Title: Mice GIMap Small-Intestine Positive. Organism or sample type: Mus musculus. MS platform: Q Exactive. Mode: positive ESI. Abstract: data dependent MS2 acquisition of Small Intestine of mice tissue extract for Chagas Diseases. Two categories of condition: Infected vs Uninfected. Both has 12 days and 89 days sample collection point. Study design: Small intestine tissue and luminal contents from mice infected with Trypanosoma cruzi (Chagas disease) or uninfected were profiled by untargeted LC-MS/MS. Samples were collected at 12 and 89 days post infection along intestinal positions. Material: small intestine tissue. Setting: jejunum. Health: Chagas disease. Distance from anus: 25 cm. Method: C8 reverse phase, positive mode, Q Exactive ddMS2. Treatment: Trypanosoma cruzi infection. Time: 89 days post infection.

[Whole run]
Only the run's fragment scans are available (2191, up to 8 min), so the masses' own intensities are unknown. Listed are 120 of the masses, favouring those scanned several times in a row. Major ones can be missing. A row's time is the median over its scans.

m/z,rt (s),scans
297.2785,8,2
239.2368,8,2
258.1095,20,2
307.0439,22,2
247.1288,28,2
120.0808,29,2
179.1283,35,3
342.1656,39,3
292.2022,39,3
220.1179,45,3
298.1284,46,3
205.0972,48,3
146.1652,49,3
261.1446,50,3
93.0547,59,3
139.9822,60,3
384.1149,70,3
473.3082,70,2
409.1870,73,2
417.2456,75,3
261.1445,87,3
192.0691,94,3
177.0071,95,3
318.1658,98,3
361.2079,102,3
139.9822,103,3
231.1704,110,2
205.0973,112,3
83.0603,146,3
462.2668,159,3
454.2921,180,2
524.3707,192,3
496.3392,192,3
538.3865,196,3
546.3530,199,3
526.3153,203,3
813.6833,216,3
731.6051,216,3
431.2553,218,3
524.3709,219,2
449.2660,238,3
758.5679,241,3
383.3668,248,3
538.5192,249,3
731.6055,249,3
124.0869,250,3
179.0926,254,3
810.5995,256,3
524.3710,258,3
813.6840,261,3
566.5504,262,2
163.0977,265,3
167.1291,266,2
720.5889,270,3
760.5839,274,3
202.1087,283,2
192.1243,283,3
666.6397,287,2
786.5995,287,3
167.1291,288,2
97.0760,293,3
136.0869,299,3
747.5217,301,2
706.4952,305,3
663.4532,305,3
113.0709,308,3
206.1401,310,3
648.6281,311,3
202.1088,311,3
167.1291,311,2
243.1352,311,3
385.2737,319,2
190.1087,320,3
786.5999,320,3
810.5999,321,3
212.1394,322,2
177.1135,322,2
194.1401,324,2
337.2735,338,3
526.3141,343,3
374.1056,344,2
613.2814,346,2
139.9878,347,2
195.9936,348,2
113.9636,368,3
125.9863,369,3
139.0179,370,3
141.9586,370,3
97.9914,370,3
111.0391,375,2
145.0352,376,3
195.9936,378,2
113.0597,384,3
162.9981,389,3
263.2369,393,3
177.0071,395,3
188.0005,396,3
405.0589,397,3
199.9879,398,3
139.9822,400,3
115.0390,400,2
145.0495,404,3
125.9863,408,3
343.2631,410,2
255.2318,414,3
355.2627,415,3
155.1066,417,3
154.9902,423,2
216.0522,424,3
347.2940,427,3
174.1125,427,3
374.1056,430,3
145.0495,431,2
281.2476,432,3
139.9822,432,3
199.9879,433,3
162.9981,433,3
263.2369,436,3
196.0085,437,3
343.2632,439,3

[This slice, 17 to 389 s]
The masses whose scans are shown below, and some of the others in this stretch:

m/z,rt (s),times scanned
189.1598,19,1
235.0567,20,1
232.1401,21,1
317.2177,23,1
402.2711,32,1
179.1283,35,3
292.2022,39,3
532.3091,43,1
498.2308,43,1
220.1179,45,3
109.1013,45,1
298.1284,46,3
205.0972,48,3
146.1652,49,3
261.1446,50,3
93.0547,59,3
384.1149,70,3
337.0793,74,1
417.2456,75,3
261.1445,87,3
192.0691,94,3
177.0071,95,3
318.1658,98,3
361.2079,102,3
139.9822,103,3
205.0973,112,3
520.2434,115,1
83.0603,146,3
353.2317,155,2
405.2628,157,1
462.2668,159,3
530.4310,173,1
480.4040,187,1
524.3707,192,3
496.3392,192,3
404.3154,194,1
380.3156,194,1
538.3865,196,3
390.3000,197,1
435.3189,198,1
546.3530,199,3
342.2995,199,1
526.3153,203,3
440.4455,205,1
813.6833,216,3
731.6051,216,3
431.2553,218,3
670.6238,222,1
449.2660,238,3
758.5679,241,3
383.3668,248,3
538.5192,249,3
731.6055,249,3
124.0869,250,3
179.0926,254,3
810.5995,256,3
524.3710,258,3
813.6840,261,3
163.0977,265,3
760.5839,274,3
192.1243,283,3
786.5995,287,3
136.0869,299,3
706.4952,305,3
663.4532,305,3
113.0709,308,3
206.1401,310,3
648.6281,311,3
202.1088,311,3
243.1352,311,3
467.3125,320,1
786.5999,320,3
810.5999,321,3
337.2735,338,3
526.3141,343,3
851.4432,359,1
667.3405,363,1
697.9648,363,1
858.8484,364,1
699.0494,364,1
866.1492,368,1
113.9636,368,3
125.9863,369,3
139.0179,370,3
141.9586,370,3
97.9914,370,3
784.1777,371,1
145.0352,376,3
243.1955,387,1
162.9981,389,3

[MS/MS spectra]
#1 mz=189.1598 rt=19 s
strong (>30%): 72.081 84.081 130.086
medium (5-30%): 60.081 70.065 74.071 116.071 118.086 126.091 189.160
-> Ion formula C9H21N2O2+; adduct and structure open. (p = 1.00). Likely class: Carboxylic acids and derivatives.
Assigned peaks:
- 60.081 = C3H10N+
- 70.065 = C4H8N+
- 72.081 = C4H10N+
- 84.081 = C5H10N+
- 116.071 = C5H10NO2+
- 118.086 = C5H12NO2+
- 126.091 = C7H12NO+
- 130.086 = C6H12NO2+
- 189.160 = C9H21N2O2+ (precursor)

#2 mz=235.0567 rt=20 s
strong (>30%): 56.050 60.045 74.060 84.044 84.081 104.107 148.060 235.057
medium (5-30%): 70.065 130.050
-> Ion formula C6H13KN4NaO2+; adduct and structure open. Another ion of the same compound would help confirm this. (p = 0.95).
Assigned peaks:
- 56.050 = C3H6N+
- 60.045 = C2H6NO+
- 70.065 = C4H8N+
- 74.060 = C3H8NO+
- 84.044 = C4H6NO+
- 84.081 = C5H10N+
- 235.057 = C6H13KN4NaO2+ (precursor)

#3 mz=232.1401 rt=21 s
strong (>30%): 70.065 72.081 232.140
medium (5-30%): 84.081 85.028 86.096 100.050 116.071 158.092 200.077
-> C8H18N5O3+; most likely C8H17N5O3 as [M+H]+. No structure assigned. (p = 0.96). Likely class: Carboxylic acids and derivatives.
Assigned peaks:
- 70.065 = C4H8N+
- 72.081 = C4H10N+
- 84.081 = C5H10N+
- 85.028 = C4H5O2+
- 86.096 = C5H12N+
- 100.050 = C3H6N3O+
- 116.071 = C5H10NO2+
- 158.092 = C6H12N3O2+
- 232.140 = C8H18N5O3+ (precursor)
Chance of each structure for C8H17N5O3 [M+H]+:
- Gly-Arg, N=C(N)NCCCC(NC(=O)CN)C(=O)O, p=0.47
- Arginylglycine, N=C(N)NCCCC(N)C(=O)NCC(=O)O, p=0.04
- not listed, p=0.49

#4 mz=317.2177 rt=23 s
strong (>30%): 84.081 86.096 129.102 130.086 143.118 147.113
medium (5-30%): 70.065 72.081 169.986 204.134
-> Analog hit: isoleucylisoleucyllysine | CCC(C)C(N)C(=O)NC(C(=O)NC(CCCCN)C(=O)O)C(C)CC | [M+H]+ | delta -56.0626 | -C4H8. Ion C14H29N4O4+, neutral C14H28N4O4. The link is tentative.
Assigned peaks:
- 70.065 = C4H8N+
- 72.081 = C4H10N+
- 84.081 = C5H10N+
- 86.096 = C5H12N+
- 129.102 = C6H13N2O+
- 130.086 = C6H12NO2+
- 143.118 = C7H15N2O+
- 147.113 = C6H15N2O2+
- 204.134 = C8H18N3O3+

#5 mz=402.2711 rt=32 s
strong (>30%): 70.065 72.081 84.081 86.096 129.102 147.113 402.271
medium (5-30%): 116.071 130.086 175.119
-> C18H36N5O5+; most likely C18H35N5O5 as [M+H]+. No structure assigned. (p = 0.97).
Assigned peaks:
- 70.065 = C4H8N+
- 72.081 = C4H10N+
- 84.081 = C5H10N+
- 86.096 = C5H12N+
- 116.071 = C5H10NO2+
- 129.102 = C6H13N2O+
- 130.086 = C6H12NO2+
- 147.113 = C6H15N2O2+
- 175.119 = C6H15N4O2+
- 402.271 = C18H36N5O5+ (precursor)

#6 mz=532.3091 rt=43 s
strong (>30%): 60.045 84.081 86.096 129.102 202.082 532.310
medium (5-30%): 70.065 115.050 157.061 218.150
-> Ion formula probably C22H42N7O8+. (p = 0.69).
Assigned peaks:
- 60.045 = C2H6NO+
- 70.065 = C4H8N+
- 84.081 = C5H10N+
- 86.096 = C5H12N+
- 115.050 = C4H7N2O2+
- 129.102 = C6H13N2O+
- 157.061 = C6H9N2O3+
- 202.082 = C7H12N3O4+
- 218.150 = C9H20N3O3+
- 532.310 = C22H42N7O8+ (precursor)

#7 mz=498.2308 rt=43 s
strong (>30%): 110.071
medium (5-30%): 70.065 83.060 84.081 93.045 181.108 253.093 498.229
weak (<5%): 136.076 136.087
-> Ion formula C20H32N7O8+; adduct and structure open. (p = 0.99). Likely class: Polypeptides.
Assigned peaks:
- 70.065 = C4H8N+
- 83.060 = C4H7N2+
- 84.081 = C5H10N+
- 93.045 = C5H5N2+
- 110.071 = C5H8N3+
- 136.087 = C7H10N3+
- 181.108 = C8H13N4O+
- 253.093 = C10H13N4O4+
- 498.229 = C20H32N7O8+ (precursor)

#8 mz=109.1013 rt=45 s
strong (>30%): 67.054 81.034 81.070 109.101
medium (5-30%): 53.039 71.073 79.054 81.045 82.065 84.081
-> Precursor loses C2H4 to 81.070, C3H6 to 67.054, C4H8 to 53.039. By mass alone: 81.070 C6H9+, 79.054 C6H7+, 67.054 C5H7+, 53.039 C4H5+. No formula scored well. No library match.

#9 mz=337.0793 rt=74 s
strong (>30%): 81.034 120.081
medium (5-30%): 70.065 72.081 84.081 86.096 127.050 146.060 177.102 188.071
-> C11H18N2O8P+; most likely C11H17N2O8P as [M+H]+. No structure assigned. (p = 0.94).
Assigned peaks:
- 70.065 = C4H8N+
- 72.081 = C4H10N+
- 81.034 = C5H5O+
- 84.081 = C5H10N+
- 86.096 = C5H12N+
- 120.081 = C8H10N+
- 127.050 = C5H7N2O2+
- 146.060 = C9H8NO+
- 177.102 = C10H13N2O+
Chance of each structure for C11H17N2O8P [M+H]+:
- COP(=O)(O)OC1CC(n2cc(C)c(=O)[nH]c2=O)OC1CO, p=0.51
- Cc1cn(C2CC(O)C(C)(OCP(=O)(O)O)O2)c(=O)[nH]c1=O, p=0.06
- COP(=O)(O)OCC1OC(n2cc(C)c(=O)[nH]c2=O)CC1O, p=0.05
- not listed, p=0.38

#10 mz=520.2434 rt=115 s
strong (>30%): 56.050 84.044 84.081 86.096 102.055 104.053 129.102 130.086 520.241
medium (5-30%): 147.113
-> C21H38N5O8S+; most likely C21H37N5O8S as [M+H]+. No structure assigned. (p = 0.96). Likely class: Polypeptides.
Assigned peaks:
- 56.050 = C3H6N+
- 84.044 = C4H6NO+
- 84.081 = C5H10N+
- 86.096 = C5H12N+
- 102.055 = C4H8NO2+
- 104.053 = C4H10NS+
- 129.102 = C6H13N2O+
- 130.086 = C6H12NO2+
- 147.113 = C6H15N2O2+
- 520.241 = C21H38N5O8S+ (precursor)
Chance of each structure for C21H37N5O8S [M+H]+:
- CSCCC(NC(C)=O)C(=O)NC(CCC(=O)O)C(=O)NC(C)C(=O)NC(CCCCN)C(=O)O (in silico), p=0.22
- not listed, p=0.78

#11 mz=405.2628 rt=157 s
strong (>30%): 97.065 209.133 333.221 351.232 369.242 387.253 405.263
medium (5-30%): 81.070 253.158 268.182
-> C24H37O5+; most likely C24H36O5 as [M+H]+. No structure assigned. (p = 0.81). Likely class: Steroids and steroid derivatives.
Assigned peaks:
- 81.070 = C6H9+
- 97.065 = C6H9O+
- 209.133 = C16H17+
- 268.182 = C19H24O+•
- 333.221 = C24H29O+
- 351.232 = C24H31O2+
- 369.242 = C24H33O3+
- 387.253 = C24H35O4+
- 405.263 = C24H37O5+ (precursor)
Chance of each structure for C24H36O5 [M+H]+:
- 12alpha-hydroxy-3,7-diketocholanic acid, CC(CCC(=O)O)C1CCC2C3C(=O)CC4CC(=O)CCC4(C)C3CC(O)C12C, p=0.15
- 3alpha,12alpha-Dihydroxy-6-oxo-5beta-chol-7-en-24-oic Acid, CC(CCC(=O)O)C1CCC2C3=CC(=O)C4CC(O)CCC4(C)C3CC(O)C21C, p=0.09
- 6,7-diketolithocholic acid, CC(CCC(=O)O)C1CCC2C3C(=O)C(=O)C4CC(O)CCC4(C)C3CCC12C, p=0.04
- 3alpha-Hydroxy-1,7-dioxo-5beta-cholan-24-oic Acid, CC(CCC(=O)O)C1CCC2C3C(=O)CC4CC(O)CC(=O)C4(C)C3CCC12C, p=0.04
- 2beta,3beta-Dihydroxy-6-oxo-5alpha-chol-7-en-24-oic acid, CC(CCC(=O)O)C1CCC2C3=CC(=O)C4CC(O)C(O)CC4(C)C3CCC21C, p=0.03
- not listed, p=0.65

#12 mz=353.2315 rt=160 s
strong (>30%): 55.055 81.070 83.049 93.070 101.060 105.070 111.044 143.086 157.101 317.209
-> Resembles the [M+H]+ spectrum of a known compound (CCC=CCC(O)C=CC1C(O)CC2OC(=CCCCC(=O)O)CC21, m/z 351.2166); the precursor differs by +H2. That gives C20H32O5 ([M+H]+). The scaffold is a hypothesis.
Assigned peaks:
- 55.055 = C4H7+
- 81.070 = C6H9+
- 83.049 = C5H7O+
- 93.070 = C7H9+
- 101.060 = C5H9O2+
- 105.070 = C8H9+
- 111.044 = C6H7O2+
- 143.086 = C11H11+
- 157.101 = C12H13+

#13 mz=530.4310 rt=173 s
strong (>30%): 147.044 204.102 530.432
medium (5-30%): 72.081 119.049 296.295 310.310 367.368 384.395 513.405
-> C32H56N3O3+; most likely C32H55N3O3 as [M+H]+. No structure assigned. (p = 0.94).
Assigned peaks:
- 72.081 = C4H10N+
- 119.049 = C8H7O+
- 147.044 = C9H7O2+
- 204.102 = C12H14NO2+
- 296.295 = C19H38NO+
- 310.310 = C20H40NO+
- 367.368 = C23H47N2O+
- 384.395 = C23H50N3O+
- 513.405 = C32H53N2O3+
- 530.432 = C32H56N3O3+ (precursor)
Chance of each structure for C32H55N3O3 [M+H]+:
- CCCCCCCCCCCCCCCC(=O)NCCCCN(CCCN)C(=O)C=Cc1ccc(O)cc1 (in silico), p=0.12
- not listed, p=0.88

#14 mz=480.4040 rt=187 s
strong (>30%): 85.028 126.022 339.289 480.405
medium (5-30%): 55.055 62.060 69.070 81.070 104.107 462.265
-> By mass alone: 104.107 C5H14NO+, 85.028 C4H5O2+, 81.070 C6H9+, 69.070 C5H9+, 62.060 C2H8NO+, 55.055 C4H7+. No formula scored well. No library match.

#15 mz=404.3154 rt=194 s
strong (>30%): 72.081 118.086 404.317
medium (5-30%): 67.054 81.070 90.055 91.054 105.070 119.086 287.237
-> C25H42NO3+; most likely C25H41NO3 as [M+H]+. No structure assigned. (p = 0.94). Likely class: Carboxylic acids and derivatives.
Assigned peaks:
- 67.054 = C5H7+
- 72.081 = C4H10N+
- 81.070 = C6H9+
- 90.055 = C3H8NO2+
- 91.054 = C7H7+
- 105.070 = C8H9+
- 118.086 = C5H12NO2+
- 119.086 = C9H11+
- 287.237 = C20H31O+
- 404.317 = C25H42NO3+ (precursor)

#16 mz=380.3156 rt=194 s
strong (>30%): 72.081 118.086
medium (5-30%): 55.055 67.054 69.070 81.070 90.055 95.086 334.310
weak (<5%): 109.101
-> C23H42NO3+; most likely C23H41NO3 as [M+H]+. No structure assigned. (p = 0.97). Likely class: Carboxylic acids and derivatives.
Assigned peaks:
- 55.055 = C4H7+
- 67.054 = C5H7+
- 69.070 = C5H9+
- 72.081 = C4H10N+
- 81.070 = C6H9+
- 90.055 = C3H8NO2+
- 95.086 = C7H11+
- 118.086 = C5H12NO2+
- 334.310 = C22H40NO+

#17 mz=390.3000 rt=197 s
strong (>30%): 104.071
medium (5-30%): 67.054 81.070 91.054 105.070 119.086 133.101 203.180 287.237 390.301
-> C24H40NO3+; most likely C24H39NO3 as [M+H]+. No structure assigned. (p = 0.90). Likely class: Carboxylic acids and derivatives.
Assigned peaks:
- 67.054 = C5H7+
- 81.070 = C6H9+
- 91.054 = C7H7+
- 104.071 = C4H10NO2+
- 105.070 = C8H9+
- 119.086 = C9H11+
- 133.101 = C10H13+
- 203.180 = C15H23+
- 287.237 = C20H31O+
- 390.301 = C24H40NO3+ (precursor)

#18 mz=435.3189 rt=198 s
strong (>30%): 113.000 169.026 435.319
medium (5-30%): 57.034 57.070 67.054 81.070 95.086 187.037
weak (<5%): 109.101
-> By mass alone: 95.086 C7H11+, 81.070 C6H9+, 67.054 C5H7+, 57.070 C4H9+, 57.034 C3H5O+. No formula scored well. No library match.

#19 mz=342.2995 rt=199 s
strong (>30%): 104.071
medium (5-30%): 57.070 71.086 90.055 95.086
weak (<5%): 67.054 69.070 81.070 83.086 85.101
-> C20H40NO3+; most likely C20H39NO3 as [M+H]+. No structure assigned. (p = 0.95). Likely class: Carboxylic acids and derivatives.
Assigned peaks:
- 57.070 = C4H9+
- 71.086 = C5H11+
- 81.070 = C6H9+
- 90.055 = C3H8NO2+
- 95.086 = C7H11+
- 104.071 = C4H10NO2+

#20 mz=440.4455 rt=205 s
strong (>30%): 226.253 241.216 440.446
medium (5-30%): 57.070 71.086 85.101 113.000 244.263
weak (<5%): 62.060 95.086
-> C28H58NO2+; most likely C28H57NO2 as [M+H]+. No structure assigned. (p = 0.99). Likely class: Fatty Acyls.
Assigned peaks:
- 57.070 = C4H9+
- 62.060 = C2H8NO+
- 71.086 = C5H11+
- 85.101 = C6H13+
- 95.086 = C7H11+
- 226.253 = C15H32N+
- 241.216 = C15H29O2+
- 244.263 = C15H34NO+
- 440.446 = C28H58NO2+ (precursor)

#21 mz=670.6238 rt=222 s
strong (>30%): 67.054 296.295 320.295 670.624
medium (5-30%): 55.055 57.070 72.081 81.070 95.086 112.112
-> Ranked ion formulas (unconfirmed): C43H80N3O2+ 0.55. If right, neutral C43H79N3O2, [M+H]+. Under C43H80N3O2+: fragments: 320.295 C21H38NO+, 296.295 C19H38NO+, 112.112 C7H14N+, 95.086 C7H11+, 81.070 C6H9+, 72.081 C4H10N+, 67.054 C5H7+, 57.070 C4H9+, 55.055 C4H7+. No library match.

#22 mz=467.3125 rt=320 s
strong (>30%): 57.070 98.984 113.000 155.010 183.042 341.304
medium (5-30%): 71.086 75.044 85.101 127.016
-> C23H48O7P+; most likely C23H47O7P as [M+H]+. No structure assigned. (p = 0.96).
Assigned peaks:
- 57.070 = C4H9+
- 71.086 = C5H11+
- 75.044 = C3H7O2+
- 85.101 = C6H13+
- 98.984 = H4O4P+
- 113.000 = CH6O4P+
- 127.016 = C2H8O4P+
- 155.010 = C3H8O5P+
- 183.042 = C5H12O5P+
- 341.304 = C21H41O3+
Chance of each structure for C23H47O7P [M+H]+:
- CCCCCCCCCCCCCCCCCC(=O)OCC(O)COP(=O)(O)OCC (in silico), p=0.14
- CCCCCCCCCCCCCCCCCC(=O)OCC(O)COP(=O)(OC)OC (in silico), p=0.08
- not listed, p=0.78

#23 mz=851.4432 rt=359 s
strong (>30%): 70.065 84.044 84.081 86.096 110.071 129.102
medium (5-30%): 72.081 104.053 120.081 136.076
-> By mass alone: 136.076 C8H10NO+, 129.102 C6H13N2O+, 120.081 C8H10N+, 110.071 C5H8N3+, 86.096 C5H12N+, 84.081 C5H10N+, 84.044 C4H6NO+, 72.081 C4H10N+, 70.065 C4H8N+. No formula scored well. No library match.

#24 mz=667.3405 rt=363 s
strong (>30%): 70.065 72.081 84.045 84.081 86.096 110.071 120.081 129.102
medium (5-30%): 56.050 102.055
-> By mass alone: 129.102 C6H13N2O+, 120.081 C8H10N+, 110.071 C5H8N3+, 102.055 C4H8NO2+, 86.096 C5H12N+, 84.081 C5H10N+, 84.045 C4H6NO+, 72.081 C4H10N+, 70.065 C4H8N+, 56.050 C3H6N+. Ranked ion formulas (unconfirmed): C28H51N4O14+ 0.08. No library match.

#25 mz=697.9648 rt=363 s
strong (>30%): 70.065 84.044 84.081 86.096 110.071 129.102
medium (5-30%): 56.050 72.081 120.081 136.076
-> By mass alone: 136.076 C8H10NO+, 129.102 C6H13N2O+, 120.081 C8H10N+, 110.071 C5H8N3+, 86.096 C5H12N+, 84.081 C5H10N+, 84.044 C4H6NO+, 72.081 C4H10N+, 70.065 C4H8N+, 56.050 C3H6N+. No formula scored well. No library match.

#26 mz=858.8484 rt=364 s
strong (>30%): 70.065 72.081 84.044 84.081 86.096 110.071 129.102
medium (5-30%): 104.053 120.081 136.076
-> By mass alone: 136.076 C8H10NO+, 129.102 C6H13N2O+, 120.081 C8H10N+, 110.071 C5H8N3+, 86.096 C5H12N+, 84.081 C5H10N+, 84.044 C4H6NO+, 72.081 C4H10N+, 70.065 C4H8N+. No formula scored well. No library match.

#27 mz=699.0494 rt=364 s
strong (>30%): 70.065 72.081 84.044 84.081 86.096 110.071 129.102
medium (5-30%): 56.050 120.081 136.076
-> By mass alone: 136.076 C8H10NO+, 129.102 C6H13N2O+, 120.081 C8H10N+, 110.071 C5H8N3+, 86.096 C5H12N+, 84.081 C5H10N+, 84.044 C4H6NO+, 72.081 C4H10N+, 70.065 C4H8N+, 56.050 C3H6N+. No formula scored well. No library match.

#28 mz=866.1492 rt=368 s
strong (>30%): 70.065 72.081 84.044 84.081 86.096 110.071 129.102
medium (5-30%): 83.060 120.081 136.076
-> By mass alone: 136.076 C8H10NO+, 129.102 C6H13N2O+, 120.081 C8H10N+, 110.071 C5H8N3+, 86.096 C5H12N+, 84.081 C5H10N+, 84.044 C4H6NO+, 83.060 C4H7N2+, 72.081 C4H10N+, 70.065 C4H8N+. No formula scored well. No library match.

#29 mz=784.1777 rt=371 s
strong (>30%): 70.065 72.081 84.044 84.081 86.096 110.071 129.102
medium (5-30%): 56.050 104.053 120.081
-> By mass alone: 129.102 C6H13N2O+, 120.081 C8H10N+, 110.071 C5H8N3+, 86.096 C5H12N+, 84.081 C5H10N+, 84.044 C4H6NO+, 72.081 C4H10N+, 70.065 C4H8N+, 56.050 C3H6N+. No formula scored well. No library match.

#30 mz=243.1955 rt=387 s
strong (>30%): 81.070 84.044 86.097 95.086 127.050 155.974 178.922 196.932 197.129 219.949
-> By mass alone: 95.086 C7H11+, 81.070 C6H9+. No formula scored well. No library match.

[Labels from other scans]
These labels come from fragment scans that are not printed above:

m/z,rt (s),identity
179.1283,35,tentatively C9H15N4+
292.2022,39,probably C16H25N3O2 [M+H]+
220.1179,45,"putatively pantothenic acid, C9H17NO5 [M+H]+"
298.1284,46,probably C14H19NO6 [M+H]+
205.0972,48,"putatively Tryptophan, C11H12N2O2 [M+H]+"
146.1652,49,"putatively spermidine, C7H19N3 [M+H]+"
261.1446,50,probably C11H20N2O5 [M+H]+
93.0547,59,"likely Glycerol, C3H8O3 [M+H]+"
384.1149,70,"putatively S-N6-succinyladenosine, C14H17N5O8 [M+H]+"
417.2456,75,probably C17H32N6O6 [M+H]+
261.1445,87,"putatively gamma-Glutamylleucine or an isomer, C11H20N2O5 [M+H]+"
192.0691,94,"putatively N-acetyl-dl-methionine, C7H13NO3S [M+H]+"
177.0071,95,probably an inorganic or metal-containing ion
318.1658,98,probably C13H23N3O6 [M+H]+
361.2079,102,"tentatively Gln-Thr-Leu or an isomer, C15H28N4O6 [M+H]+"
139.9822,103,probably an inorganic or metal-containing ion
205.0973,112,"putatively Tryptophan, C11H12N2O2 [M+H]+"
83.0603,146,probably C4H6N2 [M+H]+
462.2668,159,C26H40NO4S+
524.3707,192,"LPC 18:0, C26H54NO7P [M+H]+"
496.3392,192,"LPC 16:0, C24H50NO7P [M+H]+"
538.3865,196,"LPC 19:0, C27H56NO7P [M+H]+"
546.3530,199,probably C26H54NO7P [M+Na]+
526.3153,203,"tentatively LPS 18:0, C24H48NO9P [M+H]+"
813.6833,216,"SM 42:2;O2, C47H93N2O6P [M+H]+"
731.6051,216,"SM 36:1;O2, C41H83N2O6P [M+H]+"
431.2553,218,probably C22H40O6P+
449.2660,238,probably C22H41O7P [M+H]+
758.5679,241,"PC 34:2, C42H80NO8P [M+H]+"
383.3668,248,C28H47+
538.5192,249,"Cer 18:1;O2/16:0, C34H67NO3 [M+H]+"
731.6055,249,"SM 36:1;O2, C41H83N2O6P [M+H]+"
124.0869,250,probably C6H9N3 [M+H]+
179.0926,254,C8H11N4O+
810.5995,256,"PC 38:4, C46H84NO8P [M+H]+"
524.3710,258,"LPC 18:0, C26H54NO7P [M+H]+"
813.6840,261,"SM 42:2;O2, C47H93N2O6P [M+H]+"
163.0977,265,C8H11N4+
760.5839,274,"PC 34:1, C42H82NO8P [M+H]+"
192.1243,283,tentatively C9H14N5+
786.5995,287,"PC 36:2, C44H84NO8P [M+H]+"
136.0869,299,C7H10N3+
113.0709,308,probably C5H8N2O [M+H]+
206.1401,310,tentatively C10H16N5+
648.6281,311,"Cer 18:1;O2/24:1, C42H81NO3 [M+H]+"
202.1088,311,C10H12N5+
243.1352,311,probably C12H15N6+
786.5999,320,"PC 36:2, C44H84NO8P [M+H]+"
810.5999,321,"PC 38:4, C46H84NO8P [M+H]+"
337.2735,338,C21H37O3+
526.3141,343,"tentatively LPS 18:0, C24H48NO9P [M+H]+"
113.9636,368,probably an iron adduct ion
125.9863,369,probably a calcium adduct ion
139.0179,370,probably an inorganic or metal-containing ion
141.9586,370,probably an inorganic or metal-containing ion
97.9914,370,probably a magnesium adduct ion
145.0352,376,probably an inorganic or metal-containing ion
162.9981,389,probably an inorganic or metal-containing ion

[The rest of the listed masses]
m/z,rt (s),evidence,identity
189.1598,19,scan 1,C9H21N2O2+
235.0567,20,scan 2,probably C6H13KN4NaO2+
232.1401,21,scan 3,probably C8H17N5O3 [M+H]+
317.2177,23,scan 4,probably C14H28N4O4 [M+H]+
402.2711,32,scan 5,probably C18H35N5O5 [M+H]+
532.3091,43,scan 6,tentatively C22H42N7O8+
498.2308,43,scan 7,C20H32N7O8+
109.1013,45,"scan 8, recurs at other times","unknown (perhaps background, or a peak's tail)"
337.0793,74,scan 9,probably C11H17N2O8P [M+H]+
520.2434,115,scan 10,probably C21H37N5O8S [M+H]+
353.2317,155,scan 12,probably C20H32O5 [M+H]+
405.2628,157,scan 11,probably C24H36O5 [M+H]+
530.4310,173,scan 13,probably C32H55N3O3 [M+H]+
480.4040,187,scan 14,unknown
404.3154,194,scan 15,probably C25H41NO3 [M+H]+
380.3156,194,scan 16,probably C23H41NO3 [M+H]+
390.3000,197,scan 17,probably C24H39NO3 [M+H]+
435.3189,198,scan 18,unknown
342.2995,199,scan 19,probably C20H39NO3 [M+H]+
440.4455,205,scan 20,probably C28H57NO2 [M+H]+
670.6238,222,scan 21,unknown
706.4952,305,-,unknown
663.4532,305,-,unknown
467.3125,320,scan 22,probably C23H47O7P [M+H]+
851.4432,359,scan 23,unknown
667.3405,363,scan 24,unknown
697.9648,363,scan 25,unknown
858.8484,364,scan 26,unknown
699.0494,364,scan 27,unknown
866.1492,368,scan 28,unknown
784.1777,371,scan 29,unknown
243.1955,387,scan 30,unknown